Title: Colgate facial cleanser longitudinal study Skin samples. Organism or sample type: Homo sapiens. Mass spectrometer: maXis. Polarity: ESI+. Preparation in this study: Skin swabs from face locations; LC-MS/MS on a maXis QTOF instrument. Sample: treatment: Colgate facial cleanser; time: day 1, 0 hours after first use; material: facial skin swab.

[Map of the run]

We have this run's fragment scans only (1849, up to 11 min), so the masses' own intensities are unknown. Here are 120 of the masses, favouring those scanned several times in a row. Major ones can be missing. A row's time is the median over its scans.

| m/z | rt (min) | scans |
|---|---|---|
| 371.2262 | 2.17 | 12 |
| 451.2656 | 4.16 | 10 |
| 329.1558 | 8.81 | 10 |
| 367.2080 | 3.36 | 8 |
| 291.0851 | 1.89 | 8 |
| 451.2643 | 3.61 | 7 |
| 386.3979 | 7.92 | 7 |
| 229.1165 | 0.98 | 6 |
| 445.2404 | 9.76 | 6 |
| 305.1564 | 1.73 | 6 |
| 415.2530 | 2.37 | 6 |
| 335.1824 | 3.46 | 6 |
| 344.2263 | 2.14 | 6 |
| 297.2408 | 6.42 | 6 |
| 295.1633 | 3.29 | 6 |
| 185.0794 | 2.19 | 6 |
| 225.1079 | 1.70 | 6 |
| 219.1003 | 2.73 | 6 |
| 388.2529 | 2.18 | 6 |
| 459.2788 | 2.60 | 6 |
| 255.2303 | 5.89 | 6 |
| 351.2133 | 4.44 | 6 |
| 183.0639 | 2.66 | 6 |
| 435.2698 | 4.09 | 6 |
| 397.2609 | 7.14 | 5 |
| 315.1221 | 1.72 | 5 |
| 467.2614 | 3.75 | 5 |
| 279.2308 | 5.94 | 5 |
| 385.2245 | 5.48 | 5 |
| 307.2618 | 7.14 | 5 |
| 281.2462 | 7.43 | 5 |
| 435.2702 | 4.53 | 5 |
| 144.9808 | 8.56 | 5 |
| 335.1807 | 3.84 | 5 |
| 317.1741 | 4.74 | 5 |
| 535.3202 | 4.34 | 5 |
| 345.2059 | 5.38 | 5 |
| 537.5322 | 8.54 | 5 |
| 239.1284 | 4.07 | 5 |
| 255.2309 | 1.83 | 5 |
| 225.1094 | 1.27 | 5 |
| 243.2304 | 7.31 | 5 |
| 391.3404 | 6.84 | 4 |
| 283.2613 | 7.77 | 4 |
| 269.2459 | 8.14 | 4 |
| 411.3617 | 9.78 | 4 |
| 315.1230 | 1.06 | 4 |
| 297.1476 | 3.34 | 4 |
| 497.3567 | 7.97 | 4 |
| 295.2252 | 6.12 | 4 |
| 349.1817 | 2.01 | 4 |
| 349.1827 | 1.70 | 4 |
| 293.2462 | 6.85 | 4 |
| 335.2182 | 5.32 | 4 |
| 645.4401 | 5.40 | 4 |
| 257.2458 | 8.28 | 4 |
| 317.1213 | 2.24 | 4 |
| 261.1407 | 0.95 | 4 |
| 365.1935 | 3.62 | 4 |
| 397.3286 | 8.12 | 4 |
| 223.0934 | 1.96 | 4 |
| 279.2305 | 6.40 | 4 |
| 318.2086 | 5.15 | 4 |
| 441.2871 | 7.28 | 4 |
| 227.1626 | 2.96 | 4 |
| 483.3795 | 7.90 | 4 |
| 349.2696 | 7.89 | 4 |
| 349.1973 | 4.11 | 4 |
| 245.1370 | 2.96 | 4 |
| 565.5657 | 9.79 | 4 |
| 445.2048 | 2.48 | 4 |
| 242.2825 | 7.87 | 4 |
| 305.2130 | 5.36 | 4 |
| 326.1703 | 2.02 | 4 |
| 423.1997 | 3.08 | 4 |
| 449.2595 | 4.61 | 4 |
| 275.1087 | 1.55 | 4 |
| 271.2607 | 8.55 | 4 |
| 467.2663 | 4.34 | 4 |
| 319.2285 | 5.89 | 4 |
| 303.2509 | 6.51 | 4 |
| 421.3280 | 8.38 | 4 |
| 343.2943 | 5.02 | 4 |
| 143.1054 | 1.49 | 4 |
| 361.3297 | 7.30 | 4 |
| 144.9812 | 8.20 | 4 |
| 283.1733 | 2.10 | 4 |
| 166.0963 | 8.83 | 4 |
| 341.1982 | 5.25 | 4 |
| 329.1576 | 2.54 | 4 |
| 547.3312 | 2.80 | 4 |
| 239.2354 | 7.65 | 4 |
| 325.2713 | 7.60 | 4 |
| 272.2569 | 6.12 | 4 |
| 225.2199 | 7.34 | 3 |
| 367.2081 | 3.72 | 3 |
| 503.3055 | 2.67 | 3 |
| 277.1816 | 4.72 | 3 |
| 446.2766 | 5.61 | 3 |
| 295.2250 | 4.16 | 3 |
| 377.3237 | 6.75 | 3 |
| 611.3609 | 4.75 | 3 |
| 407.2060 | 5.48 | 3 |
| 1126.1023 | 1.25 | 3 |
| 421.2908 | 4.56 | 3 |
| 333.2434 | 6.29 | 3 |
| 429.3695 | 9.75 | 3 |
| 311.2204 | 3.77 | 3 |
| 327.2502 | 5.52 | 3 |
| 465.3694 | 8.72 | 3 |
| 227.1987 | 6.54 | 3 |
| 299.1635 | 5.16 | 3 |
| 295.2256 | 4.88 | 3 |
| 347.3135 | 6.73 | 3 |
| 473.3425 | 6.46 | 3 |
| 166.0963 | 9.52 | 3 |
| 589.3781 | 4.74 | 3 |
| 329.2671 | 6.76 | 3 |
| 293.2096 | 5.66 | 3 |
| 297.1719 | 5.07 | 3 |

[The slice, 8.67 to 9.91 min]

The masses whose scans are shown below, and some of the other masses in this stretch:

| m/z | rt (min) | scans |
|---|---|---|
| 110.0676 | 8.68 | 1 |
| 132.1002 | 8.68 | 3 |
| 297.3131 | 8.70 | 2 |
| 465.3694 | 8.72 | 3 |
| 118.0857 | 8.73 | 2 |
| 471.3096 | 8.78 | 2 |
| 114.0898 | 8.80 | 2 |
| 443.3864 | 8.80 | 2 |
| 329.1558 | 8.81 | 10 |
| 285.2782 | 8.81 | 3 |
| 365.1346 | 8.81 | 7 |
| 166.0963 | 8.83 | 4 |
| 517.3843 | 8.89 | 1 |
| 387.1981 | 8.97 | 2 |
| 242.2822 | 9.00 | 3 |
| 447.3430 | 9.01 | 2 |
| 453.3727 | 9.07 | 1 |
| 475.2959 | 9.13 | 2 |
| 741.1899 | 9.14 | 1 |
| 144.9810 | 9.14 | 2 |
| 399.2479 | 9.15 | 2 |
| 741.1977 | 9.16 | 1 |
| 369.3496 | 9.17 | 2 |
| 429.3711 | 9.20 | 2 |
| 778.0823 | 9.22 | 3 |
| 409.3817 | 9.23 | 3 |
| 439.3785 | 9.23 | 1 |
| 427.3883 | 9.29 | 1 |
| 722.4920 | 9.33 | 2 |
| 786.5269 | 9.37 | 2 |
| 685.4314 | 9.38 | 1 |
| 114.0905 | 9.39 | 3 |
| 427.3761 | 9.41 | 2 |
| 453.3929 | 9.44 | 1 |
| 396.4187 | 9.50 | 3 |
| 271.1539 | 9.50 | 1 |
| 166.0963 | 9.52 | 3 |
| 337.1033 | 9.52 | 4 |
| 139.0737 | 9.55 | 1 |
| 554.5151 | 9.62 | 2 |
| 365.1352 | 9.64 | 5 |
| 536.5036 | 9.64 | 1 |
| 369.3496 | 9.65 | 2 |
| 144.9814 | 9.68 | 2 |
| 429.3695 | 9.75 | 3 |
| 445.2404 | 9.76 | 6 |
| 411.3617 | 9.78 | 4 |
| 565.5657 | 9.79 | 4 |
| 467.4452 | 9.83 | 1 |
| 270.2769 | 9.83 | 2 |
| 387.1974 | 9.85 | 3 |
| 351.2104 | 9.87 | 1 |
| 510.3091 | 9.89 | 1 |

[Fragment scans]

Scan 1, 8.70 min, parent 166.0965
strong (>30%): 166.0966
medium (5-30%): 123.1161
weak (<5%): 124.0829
Tentative composition C8H12N3O+. This scan alone may not settle the call.

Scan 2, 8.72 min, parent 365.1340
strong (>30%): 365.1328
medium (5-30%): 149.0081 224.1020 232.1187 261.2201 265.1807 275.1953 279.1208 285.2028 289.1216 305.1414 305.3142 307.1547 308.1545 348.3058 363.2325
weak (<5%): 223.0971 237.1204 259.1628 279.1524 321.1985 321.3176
Tentative composition C20H22NaO5+. This ion alone may not settle the call.

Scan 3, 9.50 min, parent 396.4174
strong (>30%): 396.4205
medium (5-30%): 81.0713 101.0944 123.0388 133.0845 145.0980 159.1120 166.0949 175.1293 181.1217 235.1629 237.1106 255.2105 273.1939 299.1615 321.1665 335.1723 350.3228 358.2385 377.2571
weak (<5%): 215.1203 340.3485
Tentative composition C26H54NO+. This scan alone may not settle the call.

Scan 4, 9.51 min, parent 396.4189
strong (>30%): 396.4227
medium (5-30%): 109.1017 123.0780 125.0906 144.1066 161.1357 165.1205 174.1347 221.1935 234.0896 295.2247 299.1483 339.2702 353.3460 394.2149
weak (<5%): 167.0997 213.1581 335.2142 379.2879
Tentative composition C26H54NO+. This scan alone may not settle the call.

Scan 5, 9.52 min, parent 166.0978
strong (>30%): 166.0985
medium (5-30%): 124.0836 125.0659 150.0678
Tentative composition C8H12N3O+. This scan alone may not settle the call.

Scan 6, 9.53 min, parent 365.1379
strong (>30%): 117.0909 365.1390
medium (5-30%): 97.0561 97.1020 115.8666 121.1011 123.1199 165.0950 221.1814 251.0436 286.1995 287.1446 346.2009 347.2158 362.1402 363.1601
Low-mass fragments fit 121.1011 C9H13+, 97.1020 C7H13+.

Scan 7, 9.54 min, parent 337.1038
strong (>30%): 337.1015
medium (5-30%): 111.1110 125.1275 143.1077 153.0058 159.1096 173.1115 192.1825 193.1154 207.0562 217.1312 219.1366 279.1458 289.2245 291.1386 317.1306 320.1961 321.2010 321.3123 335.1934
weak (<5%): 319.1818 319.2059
Tentative composition C18H18NaO5+. This scan alone may not settle the call. Some main peaks are unassigned, so the spectrum may be mixed.

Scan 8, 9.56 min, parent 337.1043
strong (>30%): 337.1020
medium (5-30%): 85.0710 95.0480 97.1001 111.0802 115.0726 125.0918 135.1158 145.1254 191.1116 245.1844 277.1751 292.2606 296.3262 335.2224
Tentative composition C18H18NaO5+. This scan alone may not settle the call.

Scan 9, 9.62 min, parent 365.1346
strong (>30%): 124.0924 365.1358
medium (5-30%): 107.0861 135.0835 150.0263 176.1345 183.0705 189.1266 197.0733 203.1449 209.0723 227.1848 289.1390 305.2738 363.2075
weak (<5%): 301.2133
Composition C20H22NaO5+; not identified further. This ion alone may not settle the call.

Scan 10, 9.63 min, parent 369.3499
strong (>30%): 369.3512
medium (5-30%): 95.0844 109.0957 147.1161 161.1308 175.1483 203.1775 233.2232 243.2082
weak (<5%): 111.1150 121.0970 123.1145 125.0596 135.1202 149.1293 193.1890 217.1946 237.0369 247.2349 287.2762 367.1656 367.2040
Tentative composition C27H45+.

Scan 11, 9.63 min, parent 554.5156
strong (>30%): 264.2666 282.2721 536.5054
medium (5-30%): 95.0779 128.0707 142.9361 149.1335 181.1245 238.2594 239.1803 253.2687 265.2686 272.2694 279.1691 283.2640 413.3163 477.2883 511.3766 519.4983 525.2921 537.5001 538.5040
Probably Cer 34:1;O3, C34H67NO4, as [M+H]+.

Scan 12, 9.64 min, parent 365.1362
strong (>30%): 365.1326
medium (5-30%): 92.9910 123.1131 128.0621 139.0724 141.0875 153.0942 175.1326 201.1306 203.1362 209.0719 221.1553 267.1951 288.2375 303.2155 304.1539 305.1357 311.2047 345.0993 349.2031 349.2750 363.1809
Composition C20H22NaO5+; not identified further. This ion alone may not settle the call.

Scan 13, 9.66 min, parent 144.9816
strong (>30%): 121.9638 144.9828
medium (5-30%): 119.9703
Tentative composition C5H2N2NaS+. This scan alone may not settle the call.

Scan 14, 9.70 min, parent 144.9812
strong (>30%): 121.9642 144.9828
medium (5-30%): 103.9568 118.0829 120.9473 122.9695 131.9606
Reads as inorganic or metal-containing ion. (p = 0.80)

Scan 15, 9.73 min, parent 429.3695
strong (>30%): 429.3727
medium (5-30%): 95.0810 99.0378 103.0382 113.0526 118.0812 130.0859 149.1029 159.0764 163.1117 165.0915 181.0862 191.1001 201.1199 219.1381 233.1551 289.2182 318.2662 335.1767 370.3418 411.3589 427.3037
Composition C29H49O2+; not identified further. This scan alone may not settle the call.

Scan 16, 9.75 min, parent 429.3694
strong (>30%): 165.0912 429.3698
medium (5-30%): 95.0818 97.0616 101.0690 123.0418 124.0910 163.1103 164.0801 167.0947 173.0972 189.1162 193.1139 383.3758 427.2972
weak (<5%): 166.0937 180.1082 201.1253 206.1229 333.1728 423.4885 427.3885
Tentative composition C29H49O2+.

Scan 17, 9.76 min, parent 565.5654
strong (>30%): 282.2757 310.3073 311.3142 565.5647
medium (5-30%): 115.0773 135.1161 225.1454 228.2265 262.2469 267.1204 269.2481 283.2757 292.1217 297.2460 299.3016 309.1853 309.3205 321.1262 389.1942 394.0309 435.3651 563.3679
Tentative composition C36H73N2O2+.

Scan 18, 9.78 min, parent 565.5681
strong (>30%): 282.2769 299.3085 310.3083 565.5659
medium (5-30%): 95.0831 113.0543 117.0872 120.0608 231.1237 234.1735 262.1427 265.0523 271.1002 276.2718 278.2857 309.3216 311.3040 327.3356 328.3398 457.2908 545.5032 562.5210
[M+H]+ of C36H72N2O2; a weak lead is N-[2-(hexadecanoylamino)ethyl]octadecanamide, CCCCCCCCCCCCCCCCCC(=O)NCCNC(=O)CCCCCCCCCCCCCCC or something close to it. This scan alone may not settle the call. (p = 0.69).
Peak formulas, by exact mass: 278.2857: C19H36N+ | 282.2769: C18H36NO+ | 310.3083: C20H40NO+ | 311.3040: C19H39N2O+ | 327.3356: C20H43N2O+ | 565.5659: C36H73N2O2+ (precursor)

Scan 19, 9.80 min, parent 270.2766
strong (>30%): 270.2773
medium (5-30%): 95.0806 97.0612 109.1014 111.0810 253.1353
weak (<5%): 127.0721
Tentative composition C17H36NO+. This scan alone may not settle the call.

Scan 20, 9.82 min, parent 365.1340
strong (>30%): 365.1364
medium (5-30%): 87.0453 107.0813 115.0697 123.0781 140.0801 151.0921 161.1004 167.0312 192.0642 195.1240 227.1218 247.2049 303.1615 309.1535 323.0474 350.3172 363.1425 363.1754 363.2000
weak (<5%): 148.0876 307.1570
Tentative composition C20H22NaO5+. This ion alone may not settle the call.

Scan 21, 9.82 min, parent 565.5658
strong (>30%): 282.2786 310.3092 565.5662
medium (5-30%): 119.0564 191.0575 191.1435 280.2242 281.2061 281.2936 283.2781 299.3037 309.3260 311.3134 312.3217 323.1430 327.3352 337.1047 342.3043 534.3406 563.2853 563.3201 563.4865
Likely N-[2-(hexadecanoylamino)ethyl]octadecanamide, CCCCCCCCCCCCCCCCCC(=O)NCCNC(=O)CCCCCCCCCCCCCCC or a close isomer (C36H72N2O2, [M+H]+). (p = 0.74). Class: Fatty Acyls. This scan alone may not settle the call.
Peak formulas, by exact mass: 191.1435: C13H19O+ | 281.2936: C18H37N2+ | 282.2786: C18H36NO+ | 299.3037: C18H39N2O+ | 309.3260: C20H41N2+ | 310.3092: C20H40NO+ | 327.3352: C20H43N2O+ | 565.5662: C36H73N2O2+ (precursor)

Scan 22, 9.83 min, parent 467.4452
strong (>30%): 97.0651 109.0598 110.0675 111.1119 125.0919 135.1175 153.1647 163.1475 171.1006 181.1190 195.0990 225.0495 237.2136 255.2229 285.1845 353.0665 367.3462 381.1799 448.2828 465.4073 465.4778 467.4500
Low-mass fragments fit 153.1647 C11H21+, 135.1175 C10H15+.

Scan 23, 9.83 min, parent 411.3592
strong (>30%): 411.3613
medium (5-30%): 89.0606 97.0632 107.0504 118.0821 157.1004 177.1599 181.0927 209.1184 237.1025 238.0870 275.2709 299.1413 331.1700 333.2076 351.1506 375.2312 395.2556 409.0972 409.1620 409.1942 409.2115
Tentative composition C29H47O+. This scan alone may not settle the call.

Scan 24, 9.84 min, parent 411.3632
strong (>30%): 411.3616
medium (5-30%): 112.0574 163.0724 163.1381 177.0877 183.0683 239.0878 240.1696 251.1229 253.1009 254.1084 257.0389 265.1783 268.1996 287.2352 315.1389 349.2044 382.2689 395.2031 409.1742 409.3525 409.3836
Tentative composition C29H47O+. This scan alone may not settle the call.

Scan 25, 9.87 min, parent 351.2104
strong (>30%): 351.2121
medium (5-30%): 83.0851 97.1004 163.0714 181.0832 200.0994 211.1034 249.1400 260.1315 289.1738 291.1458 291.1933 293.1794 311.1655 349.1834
Low-mass fragments fit 97.1004 C7H13+, 83.0851 C6H11+.

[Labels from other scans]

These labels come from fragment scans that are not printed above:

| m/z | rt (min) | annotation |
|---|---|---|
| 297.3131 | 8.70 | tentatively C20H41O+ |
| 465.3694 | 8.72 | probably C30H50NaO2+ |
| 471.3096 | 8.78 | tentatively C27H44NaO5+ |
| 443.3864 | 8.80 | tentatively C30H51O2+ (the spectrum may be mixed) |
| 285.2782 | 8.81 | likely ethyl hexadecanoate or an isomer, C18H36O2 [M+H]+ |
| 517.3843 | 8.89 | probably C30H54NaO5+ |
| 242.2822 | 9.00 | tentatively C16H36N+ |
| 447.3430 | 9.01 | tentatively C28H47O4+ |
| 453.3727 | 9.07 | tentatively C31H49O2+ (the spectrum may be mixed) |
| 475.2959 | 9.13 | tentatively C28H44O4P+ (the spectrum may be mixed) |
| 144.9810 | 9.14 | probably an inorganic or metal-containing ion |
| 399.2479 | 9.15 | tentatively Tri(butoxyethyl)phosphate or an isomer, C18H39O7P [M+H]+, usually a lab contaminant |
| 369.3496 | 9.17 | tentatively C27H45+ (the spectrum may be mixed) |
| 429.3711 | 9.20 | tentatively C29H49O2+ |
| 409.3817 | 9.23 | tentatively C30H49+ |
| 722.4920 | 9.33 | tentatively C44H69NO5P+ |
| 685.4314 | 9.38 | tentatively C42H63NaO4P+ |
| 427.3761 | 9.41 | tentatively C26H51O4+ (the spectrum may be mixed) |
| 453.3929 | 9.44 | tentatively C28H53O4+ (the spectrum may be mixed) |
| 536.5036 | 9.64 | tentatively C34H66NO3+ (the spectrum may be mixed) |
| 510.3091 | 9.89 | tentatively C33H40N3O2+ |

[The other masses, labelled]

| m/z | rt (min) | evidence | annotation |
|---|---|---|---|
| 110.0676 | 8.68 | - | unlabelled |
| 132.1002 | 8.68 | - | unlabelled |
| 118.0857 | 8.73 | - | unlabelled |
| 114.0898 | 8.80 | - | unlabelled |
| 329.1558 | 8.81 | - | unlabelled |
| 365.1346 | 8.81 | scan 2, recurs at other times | tentatively C20H22NaO5+ (perhaps background, or a peak's tail) |
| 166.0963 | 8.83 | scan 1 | tentatively C8H12N3O+ |
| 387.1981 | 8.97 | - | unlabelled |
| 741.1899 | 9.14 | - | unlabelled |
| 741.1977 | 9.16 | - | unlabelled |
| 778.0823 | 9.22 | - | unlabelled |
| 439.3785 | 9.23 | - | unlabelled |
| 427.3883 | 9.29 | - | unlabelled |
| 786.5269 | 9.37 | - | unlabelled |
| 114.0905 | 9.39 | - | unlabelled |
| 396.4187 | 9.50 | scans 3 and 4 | tentatively C26H54NO+ |
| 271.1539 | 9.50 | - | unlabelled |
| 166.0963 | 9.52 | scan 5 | tentatively C8H12N3O+ |
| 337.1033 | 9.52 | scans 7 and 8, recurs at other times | tentatively C18H18NaO5+ (the spectrum may be mixed) (perhaps background, or a peak's tail) |
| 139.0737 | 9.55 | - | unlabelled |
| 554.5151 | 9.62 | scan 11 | likely Cer 34:1;O3, C34H67NO4 [M+H]+ |
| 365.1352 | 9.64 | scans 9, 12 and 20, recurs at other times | probably C20H22NaO5+ (perhaps background, or a peak's tail) |
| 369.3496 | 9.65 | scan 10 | tentatively C27H45+ |
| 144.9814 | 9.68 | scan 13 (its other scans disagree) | tentatively C5H2N2NaS+ |
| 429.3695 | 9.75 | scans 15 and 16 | probably C29H49O2+ |
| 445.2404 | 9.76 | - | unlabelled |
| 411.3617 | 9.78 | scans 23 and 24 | tentatively C29H47O+ |
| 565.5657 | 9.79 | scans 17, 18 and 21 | likely N-[2-(hexadecanoylamino)ethyl]octadecanamide or an isomer, C36H72N2O2 [M+H]+, usually a lab contaminant |
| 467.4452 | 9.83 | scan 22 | unlabelled |
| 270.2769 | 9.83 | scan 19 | tentatively C17H36NO+ |
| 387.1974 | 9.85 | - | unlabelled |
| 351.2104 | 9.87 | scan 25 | unlabelled |